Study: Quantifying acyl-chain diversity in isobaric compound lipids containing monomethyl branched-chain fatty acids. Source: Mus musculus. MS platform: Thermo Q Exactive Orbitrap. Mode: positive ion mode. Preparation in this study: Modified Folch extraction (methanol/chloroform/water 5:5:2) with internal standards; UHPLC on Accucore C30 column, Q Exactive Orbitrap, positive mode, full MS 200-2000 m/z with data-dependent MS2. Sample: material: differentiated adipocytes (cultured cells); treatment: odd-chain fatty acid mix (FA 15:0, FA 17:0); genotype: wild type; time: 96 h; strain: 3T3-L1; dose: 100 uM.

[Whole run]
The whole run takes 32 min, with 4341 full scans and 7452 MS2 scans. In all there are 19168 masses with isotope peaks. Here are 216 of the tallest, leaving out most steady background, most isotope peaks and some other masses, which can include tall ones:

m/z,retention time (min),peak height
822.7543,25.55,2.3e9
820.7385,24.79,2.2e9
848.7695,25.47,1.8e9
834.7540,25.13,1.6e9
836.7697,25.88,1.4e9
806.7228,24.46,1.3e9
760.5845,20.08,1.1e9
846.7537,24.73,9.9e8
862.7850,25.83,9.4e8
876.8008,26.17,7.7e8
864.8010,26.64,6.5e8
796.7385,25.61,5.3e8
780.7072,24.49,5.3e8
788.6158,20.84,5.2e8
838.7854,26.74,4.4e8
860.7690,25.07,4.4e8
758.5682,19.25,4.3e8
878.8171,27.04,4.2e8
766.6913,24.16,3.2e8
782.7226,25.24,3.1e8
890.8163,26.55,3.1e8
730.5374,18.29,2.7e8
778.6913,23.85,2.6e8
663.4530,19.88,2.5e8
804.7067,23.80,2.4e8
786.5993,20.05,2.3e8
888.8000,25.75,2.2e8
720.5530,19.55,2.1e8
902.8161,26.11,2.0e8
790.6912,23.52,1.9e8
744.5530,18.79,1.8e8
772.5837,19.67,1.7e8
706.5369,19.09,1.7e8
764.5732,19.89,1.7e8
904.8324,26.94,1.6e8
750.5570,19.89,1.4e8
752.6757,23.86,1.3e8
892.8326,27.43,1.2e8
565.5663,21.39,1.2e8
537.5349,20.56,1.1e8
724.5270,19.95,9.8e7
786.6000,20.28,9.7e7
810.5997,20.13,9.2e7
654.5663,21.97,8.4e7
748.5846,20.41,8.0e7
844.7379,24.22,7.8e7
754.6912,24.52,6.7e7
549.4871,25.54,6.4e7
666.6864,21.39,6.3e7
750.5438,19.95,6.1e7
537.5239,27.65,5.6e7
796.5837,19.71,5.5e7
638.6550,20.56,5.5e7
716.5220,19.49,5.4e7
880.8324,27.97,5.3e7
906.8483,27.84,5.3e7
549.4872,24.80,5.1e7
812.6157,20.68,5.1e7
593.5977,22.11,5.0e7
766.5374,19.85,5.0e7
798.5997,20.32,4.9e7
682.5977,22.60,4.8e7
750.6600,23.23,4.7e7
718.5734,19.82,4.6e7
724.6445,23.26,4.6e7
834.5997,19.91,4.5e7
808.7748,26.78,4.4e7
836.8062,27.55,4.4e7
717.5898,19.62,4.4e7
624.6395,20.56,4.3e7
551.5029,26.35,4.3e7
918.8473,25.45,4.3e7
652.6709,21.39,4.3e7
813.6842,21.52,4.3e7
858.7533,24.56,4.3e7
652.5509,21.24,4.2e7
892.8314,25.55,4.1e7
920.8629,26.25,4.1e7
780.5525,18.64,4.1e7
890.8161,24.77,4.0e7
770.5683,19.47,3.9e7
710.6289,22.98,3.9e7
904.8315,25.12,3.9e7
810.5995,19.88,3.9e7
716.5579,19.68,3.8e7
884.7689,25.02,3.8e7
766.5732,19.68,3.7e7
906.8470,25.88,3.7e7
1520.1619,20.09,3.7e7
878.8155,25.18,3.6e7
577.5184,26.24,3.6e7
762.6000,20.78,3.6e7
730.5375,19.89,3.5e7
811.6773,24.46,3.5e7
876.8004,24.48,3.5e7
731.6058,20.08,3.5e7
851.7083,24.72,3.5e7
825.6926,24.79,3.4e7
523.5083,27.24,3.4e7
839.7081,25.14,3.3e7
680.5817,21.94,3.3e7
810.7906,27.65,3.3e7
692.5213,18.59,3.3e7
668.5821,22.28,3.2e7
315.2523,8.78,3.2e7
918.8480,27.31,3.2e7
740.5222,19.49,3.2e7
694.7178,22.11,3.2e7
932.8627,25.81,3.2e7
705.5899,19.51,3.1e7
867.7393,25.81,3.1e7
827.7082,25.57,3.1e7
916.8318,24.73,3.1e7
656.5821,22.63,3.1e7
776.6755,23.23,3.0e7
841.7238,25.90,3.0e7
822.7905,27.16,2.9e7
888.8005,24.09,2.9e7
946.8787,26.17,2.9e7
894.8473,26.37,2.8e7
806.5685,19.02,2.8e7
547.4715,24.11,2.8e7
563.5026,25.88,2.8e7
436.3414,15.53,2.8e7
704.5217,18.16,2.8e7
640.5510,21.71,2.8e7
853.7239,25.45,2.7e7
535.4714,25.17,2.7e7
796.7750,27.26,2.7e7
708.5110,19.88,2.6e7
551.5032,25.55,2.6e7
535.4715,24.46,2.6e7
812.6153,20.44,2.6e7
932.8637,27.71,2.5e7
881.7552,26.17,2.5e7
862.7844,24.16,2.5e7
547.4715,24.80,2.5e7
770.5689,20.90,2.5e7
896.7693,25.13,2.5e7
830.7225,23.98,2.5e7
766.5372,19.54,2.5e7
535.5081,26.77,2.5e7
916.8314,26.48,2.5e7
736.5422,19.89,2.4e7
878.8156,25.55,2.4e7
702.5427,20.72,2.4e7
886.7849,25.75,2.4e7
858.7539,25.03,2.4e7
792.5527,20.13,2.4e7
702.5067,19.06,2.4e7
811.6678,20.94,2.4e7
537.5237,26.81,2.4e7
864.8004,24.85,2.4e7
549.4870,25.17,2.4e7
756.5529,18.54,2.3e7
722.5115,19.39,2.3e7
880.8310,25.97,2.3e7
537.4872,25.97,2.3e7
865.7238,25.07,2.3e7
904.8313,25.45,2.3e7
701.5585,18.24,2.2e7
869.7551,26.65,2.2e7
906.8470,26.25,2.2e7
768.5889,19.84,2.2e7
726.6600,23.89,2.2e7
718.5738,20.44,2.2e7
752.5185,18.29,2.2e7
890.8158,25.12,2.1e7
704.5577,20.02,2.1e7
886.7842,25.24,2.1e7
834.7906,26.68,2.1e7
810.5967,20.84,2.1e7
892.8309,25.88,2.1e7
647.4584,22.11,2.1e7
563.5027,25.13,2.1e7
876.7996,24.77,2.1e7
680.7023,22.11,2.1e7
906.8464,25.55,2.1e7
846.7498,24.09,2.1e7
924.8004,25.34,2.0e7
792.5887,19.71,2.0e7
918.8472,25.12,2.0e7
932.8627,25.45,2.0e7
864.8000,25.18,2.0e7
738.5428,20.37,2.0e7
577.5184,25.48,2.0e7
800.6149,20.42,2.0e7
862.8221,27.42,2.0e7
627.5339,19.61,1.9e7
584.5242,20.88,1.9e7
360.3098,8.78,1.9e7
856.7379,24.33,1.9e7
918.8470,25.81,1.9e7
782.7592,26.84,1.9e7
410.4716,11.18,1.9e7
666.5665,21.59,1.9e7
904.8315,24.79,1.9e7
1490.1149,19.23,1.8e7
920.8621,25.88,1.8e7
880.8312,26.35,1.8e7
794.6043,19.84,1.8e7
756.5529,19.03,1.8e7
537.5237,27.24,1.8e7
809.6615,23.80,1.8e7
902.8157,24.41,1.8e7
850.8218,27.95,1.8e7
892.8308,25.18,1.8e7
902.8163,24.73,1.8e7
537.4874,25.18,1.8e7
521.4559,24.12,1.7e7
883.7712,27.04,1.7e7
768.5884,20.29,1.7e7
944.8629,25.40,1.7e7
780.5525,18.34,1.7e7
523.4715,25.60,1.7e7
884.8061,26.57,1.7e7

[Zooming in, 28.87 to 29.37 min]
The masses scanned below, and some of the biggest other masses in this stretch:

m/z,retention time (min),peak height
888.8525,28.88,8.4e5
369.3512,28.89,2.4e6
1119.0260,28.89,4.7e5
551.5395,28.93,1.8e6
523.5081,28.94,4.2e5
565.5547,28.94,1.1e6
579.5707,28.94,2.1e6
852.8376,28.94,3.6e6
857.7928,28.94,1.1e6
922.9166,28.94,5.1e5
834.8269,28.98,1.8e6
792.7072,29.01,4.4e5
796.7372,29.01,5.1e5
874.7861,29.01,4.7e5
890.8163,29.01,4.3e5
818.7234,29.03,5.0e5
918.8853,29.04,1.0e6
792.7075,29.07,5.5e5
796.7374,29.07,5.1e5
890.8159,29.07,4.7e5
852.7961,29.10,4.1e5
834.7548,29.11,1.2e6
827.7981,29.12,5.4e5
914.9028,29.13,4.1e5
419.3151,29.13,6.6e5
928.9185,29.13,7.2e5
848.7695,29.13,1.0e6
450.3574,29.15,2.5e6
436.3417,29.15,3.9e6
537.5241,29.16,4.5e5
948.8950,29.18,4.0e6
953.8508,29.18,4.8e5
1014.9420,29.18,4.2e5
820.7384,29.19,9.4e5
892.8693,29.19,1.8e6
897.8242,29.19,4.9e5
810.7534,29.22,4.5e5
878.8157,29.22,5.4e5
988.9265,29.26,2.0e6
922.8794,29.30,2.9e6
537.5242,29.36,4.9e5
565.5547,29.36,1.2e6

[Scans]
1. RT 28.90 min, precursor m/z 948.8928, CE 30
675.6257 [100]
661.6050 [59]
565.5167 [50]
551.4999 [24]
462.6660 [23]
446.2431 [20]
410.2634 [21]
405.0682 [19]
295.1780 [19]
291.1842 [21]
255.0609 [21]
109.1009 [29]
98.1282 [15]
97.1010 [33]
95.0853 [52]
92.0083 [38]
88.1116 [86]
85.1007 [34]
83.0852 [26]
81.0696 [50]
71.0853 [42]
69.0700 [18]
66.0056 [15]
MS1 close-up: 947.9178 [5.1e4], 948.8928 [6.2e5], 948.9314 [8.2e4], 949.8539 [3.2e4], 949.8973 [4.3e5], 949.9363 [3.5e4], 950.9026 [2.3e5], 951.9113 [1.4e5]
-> The ion is C60H118NO6+. Class: Glycerolipids.
Fragment ions: 69.0700: C5H9+; 71.0853: C5H11+; 81.0696: C6H9+; 83.0852: C6H11+; 85.1007: C6H13+; 95.0853: C7H11+; 97.1010: C7H13+; 109.1009: C8H13+; 295.1780: C16H25NO4+•; 565.5167: C36H69O4+; 675.6257: C44H83O4+

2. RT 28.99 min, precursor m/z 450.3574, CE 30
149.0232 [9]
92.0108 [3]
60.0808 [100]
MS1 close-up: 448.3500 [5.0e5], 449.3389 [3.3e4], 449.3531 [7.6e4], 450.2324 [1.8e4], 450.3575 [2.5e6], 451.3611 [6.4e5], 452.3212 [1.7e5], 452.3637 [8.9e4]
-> The ion is C27H48NO4+.
Fragment ions: 60.0808: C3H10N+; 149.0232: C8H5O3+

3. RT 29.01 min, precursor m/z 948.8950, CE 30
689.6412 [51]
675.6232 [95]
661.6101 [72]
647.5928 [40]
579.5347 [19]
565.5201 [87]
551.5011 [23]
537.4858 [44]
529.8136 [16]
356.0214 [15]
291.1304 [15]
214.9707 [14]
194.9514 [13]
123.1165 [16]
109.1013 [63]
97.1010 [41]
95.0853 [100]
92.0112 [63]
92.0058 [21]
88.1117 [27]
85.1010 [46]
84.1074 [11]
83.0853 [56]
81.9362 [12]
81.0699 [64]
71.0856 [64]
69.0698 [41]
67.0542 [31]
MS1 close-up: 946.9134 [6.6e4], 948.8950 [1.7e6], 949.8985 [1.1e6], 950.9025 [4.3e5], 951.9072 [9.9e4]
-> The ion is C60H118NO6+. Class: Glycerolipids.
Fragment ions: 67.0542: C5H7+; 69.0698: C5H9+; 71.0856: C5H11+; 81.0699: C6H9+; 83.0853: C6H11+; 85.1010: C6H13+; 95.0853: C7H11+; 97.1010: C7H13+; 109.1013: C8H13+; 123.1165: C9H15+; 537.4858: C34H65O4+; 551.5011: C35H67O4+; 579.5347: C37H71O4+; 661.6101: C43H81O4+; 689.6412: C45H85O4+

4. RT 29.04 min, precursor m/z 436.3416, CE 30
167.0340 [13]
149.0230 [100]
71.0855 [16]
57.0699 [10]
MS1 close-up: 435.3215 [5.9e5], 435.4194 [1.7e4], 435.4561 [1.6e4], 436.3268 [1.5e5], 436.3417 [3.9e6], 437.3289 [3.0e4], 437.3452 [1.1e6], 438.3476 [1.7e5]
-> Likely formula C26H42O4 ([M+NH4]+, ion C26H46NO4+).
Structure candidates for C26H42O4 [M+NH4]+, most likely first: Dinonyl phthalate, CCCCCCCCCOC(=O)c1ccccc1C(=O)OCCCCCCCCC 0.11; Octyl decyl phthalate, CCCCCCCCCCOC(=O)c1ccccc1C(=O)OCCCCCCCC 0.05; 1-O-heptyl 2-O-undecyl benzene-1,2-dicarboxylate, CCCCCCCCCCCOC(=O)c1ccccc1C(=O)OCCCCCCC 0.04; bis(2-ethylheptyl) benzene-1,2-dicarboxylate, CCCCCC(CC)COC(=O)c1ccccc1C(=O)OCC(CC)CCCCC 0.03; none of these 0.77
Fragment ions: 57.0699: C4H9+; 71.0855: C5H11+; 149.0230: C8H5O3+; 167.0340: C8H7O4+

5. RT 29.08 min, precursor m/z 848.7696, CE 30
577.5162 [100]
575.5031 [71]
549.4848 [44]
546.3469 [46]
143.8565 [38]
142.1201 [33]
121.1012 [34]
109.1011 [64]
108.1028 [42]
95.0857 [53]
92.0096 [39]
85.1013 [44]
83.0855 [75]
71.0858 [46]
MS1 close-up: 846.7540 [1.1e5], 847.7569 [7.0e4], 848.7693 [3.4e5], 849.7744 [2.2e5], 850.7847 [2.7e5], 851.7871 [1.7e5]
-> The ion is C53H102NO6+.
Fragment ions: 71.0858: C5H11+; 83.0855: C6H11+; 85.1013: C6H13+; 95.0857: C7H11+; 109.1011: C8H13+; 121.1012: C9H13+; 549.4848: C35H65O4+; 575.5031: C37H67O4+; 577.5162: C37H69O4+

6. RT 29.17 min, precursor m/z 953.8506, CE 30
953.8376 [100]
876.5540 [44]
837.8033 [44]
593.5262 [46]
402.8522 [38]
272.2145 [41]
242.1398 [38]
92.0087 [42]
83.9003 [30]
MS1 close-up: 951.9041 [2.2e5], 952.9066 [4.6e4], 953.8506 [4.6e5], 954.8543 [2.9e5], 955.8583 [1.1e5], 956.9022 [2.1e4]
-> The ion is C60H114NaO6+. Another ion of the same compound would help confirm this.

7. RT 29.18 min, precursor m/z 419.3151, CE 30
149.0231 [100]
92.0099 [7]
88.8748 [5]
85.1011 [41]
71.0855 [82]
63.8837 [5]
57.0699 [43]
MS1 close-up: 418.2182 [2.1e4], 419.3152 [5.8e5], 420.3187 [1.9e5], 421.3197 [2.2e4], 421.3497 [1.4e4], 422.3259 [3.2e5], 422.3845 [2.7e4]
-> The ion is C26H43O4+.
Fragment ions: 57.0699: C4H9+; 71.0855: C5H11+; 85.1011: C6H13+; 149.0231: C8H5O3+

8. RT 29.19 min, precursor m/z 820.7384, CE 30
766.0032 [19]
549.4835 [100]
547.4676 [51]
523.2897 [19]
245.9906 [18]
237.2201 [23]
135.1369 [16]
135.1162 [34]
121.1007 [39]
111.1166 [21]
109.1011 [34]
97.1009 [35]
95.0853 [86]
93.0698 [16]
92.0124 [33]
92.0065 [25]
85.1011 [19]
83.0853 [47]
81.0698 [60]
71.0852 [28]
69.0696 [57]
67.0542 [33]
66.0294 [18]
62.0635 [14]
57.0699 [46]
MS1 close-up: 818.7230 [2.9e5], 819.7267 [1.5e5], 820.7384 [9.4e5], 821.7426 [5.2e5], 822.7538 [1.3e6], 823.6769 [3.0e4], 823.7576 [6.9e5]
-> The ion is C51H98NO6+. Class: Glycerolipids.
Fragment ions: 57.0699: C4H9+; 67.0542: C5H7+; 69.0696: C5H9+; 71.0852: C5H11+; 81.0698: C6H9+; 83.0853: C6H11+; 85.1011: C6H13+; 93.0698: C7H9+; 95.0853: C7H11+; 97.1009: C7H13+; 109.1011: C8H13+; 111.1166: C8H15+; 121.1007: C9H13+; 135.1162: C10H15+; 237.2201: C16H29O+

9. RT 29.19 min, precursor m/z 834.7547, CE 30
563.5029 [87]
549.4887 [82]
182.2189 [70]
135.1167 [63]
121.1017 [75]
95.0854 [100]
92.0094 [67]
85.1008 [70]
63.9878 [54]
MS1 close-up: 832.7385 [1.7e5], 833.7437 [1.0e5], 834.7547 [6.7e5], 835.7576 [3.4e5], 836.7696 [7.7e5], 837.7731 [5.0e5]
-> Ion formula probably C52H100NO6+.
Fragment ions: 85.1008: C6H13+; 95.0854: C7H11+; 121.1017: C9H13+; 135.1167: C10H15+; 563.5029: C36H67O4+

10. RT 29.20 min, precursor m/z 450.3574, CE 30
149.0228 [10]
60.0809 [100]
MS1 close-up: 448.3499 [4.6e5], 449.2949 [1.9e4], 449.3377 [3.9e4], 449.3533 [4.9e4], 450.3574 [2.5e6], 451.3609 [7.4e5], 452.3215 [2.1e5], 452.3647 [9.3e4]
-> The ion is C27H48NO4+. This scan alone may not settle the call.
Fragment ions: 60.0809: C3H10N+; 149.0228: C8H5O3+

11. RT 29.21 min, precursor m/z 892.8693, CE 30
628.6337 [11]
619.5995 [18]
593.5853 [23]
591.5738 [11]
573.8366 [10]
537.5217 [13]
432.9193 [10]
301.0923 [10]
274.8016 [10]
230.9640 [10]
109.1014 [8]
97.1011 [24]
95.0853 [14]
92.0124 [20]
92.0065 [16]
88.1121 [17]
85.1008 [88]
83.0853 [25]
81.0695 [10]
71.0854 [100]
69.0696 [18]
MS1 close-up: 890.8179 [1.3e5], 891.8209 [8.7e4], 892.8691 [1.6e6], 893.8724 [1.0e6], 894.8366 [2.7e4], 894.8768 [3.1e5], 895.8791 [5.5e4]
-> Likely formula C57H110O5 ([M+NH4]+, ion C57H114NO5+). This scan alone may not settle the call.
Fragment ions: 69.0696: C5H9+; 71.0854: C5H11+; 81.0695: C6H9+; 83.0853: C6H11+; 85.1008: C6H13+; 95.0853: C7H11+; 97.1011: C7H13+; 109.1014: C8H13+; 537.5217: C35H69O3+; 593.5853: C39H77O3+; 619.5995: C41H79O3+

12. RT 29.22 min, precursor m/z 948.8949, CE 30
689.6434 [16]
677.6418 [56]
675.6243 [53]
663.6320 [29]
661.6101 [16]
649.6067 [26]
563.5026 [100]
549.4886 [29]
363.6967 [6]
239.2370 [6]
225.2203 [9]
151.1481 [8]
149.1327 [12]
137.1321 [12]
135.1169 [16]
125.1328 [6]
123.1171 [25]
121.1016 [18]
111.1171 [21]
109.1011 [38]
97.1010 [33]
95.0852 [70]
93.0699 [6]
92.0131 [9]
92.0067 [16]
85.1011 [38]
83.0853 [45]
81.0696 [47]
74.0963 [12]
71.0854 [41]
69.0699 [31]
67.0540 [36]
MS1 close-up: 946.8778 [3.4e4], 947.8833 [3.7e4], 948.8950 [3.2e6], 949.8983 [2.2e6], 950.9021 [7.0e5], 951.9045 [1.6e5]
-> The ion is C60H118NO6+. Class: Glycerolipids.
Fragment ions: 67.0540: C5H7+; 69.0699: C5H9+; 71.0854: C5H11+; 81.0696: C6H9+; 83.0853: C6H11+; 85.1011: C6H13+; 93.0699: C7H9+; 95.0852: C7H11+; 97.1010: C7H13+; 109.1011: C8H13+; 111.1171: C8H15+; 121.1016: C9H13+; 123.1171: C9H15+; 125.1328: C9H17+; 135.1169: C10H15+; 137.1321: C10H17+; 149.1327: C11H17+; 151.1481: C11H19+; 225.2203: C15H29O+; 239.2370: C16H31O+; 563.5026: C36H67O4+; 661.6101: C43H81O4+; 677.6418: C44H85O4+; 689.6434: C45H85O4+

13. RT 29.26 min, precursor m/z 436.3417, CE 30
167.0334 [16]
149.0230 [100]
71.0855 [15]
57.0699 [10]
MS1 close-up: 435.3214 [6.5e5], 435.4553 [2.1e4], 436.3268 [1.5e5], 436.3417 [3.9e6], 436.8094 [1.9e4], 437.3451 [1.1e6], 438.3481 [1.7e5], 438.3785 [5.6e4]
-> Likely formula C26H42O4 ([M+NH4]+, ion C26H46NO4+).
Structure candidates for C26H42O4 [M+NH4]+, most likely first: Dinonyl phthalate, CCCCCCCCCOC(=O)c1ccccc1C(=O)OCCCCCCCCC 0.11; Octyl decyl phthalate, CCCCCCCCCCOC(=O)c1ccccc1C(=O)OCCCCCCCC 0.05; 1-O-heptyl 2-O-undecyl benzene-1,2-dicarboxylate, CCCCCCCCCCCOC(=O)c1ccccc1C(=O)OCCCCCCC 0.04; bis(2-ethylheptyl) benzene-1,2-dicarboxylate, CCCCCC(CC)COC(=O)c1ccccc1C(=O)OCC(CC)CCCCC 0.03; none of these 0.77
Fragment ions: 57.0699: C4H9+; 71.0855: C5H11+; 149.0230: C8H5O3+; 167.0334: C8H7O4+

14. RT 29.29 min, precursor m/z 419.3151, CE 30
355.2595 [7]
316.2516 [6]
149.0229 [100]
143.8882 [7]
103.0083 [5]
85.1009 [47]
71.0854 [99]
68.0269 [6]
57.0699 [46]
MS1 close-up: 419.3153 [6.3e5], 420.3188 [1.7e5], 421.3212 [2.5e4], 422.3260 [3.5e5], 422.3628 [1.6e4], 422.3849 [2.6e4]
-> Likely formula C26H42O4 ([M+H]+, ion C26H43O4+).
Fragment ions: 57.0699: C4H9+; 71.0854: C5H11+; 85.1009: C6H13+; 149.0229: C8H5O3+

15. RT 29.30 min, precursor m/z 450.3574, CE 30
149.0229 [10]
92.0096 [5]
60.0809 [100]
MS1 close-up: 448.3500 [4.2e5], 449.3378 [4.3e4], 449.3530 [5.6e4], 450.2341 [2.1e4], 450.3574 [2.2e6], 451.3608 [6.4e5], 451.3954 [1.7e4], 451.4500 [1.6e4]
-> The ion is C27H48NO4+.
Fragment ions: 60.0809: C3H10N+; 149.0229: C8H5O3+

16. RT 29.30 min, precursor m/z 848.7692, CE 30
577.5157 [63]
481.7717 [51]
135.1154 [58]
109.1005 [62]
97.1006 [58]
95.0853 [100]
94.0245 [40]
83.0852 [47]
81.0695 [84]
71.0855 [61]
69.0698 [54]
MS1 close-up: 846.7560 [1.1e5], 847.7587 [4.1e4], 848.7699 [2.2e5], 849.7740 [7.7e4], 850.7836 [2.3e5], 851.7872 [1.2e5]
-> Likely formula C53H98O6 ([M+NH4]+, ion C53H102NO6+). Class: Glycerolipids.
Fragment ions: 69.0698: C5H9+; 71.0855: C5H11+; 81.0695: C6H9+; 83.0852: C6H11+; 95.0853: C7H11+; 97.1006: C7H13+; 109.1005: C8H13+; 577.5157: C37H69O4+

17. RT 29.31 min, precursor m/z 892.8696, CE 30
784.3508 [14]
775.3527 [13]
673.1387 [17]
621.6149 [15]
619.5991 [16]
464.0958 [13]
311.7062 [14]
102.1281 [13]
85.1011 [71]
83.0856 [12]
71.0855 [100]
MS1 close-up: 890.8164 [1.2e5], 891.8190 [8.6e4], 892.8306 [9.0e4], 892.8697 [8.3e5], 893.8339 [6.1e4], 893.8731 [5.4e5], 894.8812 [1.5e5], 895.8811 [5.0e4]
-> Likely formula C57H110O5 ([M+NH4]+, ion C57H114NO5+).
Fragment ions: 71.0855: C5H11+; 83.0856: C6H11+; 85.1011: C6H13+; 619.5991: C41H79O3+; 621.6149: C41H81O3+

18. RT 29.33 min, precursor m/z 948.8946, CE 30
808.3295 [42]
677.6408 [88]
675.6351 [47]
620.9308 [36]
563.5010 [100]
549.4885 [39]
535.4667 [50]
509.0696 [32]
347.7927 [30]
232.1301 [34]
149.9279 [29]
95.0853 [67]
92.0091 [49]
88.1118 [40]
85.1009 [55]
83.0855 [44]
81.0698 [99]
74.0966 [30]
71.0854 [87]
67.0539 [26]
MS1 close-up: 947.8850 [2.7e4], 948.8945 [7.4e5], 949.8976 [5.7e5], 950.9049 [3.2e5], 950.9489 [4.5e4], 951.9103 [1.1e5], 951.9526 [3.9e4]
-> The ion is C60H118NO6+.
Fragment ions: 67.0539: C5H7+; 71.0854: C5H11+; 81.0698: C6H9+; 83.0855: C6H11+; 85.1009: C6H13+; 95.0853: C7H11+; 563.5010: C36H67O4+; 677.6408: C44H85O4+

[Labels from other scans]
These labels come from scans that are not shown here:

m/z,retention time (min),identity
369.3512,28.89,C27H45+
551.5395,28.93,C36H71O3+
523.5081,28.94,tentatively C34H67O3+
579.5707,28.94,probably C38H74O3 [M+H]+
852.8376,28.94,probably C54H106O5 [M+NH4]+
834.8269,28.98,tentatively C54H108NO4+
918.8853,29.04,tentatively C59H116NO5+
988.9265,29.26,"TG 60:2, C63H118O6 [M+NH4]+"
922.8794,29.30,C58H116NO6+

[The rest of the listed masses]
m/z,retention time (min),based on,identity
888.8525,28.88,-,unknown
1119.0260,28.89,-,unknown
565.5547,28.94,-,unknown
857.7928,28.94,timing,probably [M+Na]+ of the molecule that gives 852.8376 (C54H106O5)
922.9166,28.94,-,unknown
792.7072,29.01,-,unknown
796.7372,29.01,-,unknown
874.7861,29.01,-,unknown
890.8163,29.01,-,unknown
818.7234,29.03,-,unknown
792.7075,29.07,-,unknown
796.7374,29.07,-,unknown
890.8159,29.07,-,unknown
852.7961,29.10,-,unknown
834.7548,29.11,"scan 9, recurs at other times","tentatively C52H100NO6+ (perhaps background, or a peak's tail)"
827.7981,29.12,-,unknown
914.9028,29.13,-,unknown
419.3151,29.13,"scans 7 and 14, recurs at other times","probably C26H42O4 [M+H]+ (perhaps background, or a peak's tail)"
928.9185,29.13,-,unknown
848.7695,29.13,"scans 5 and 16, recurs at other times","probably C53H98O6 [M+NH4]+ (perhaps background, or a peak's tail)"
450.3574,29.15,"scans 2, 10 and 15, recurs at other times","C27H48NO4+ (perhaps background, or a peak's tail)"
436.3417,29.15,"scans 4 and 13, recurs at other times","probably C26H42O4 [M+NH4]+ (perhaps background, or a peak's tail)"
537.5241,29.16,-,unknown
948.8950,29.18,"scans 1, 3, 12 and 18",C60H118NO6+
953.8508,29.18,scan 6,probably C60H114NaO6+
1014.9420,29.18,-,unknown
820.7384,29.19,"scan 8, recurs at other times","C51H98NO6+ (perhaps background, or a peak's tail)"
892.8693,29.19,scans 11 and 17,probably C57H110O5 [M+NH4]+
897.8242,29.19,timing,probably [M+Na]+ of the molecule that gives 892.8693 (C57H110O5)
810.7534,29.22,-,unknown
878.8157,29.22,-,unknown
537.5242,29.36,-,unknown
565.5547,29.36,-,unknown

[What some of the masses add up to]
- At 28.94 min, 2 masses probably come from one molecule, C54H106O5: 852.8376 [M+NH4]+ and 857.7928 [M+Na]+.
- At 29.19 min, 2 masses probably come from one molecule, C57H110O5: 892.8693 [M+NH4]+ and 897.8242 [M+Na]+.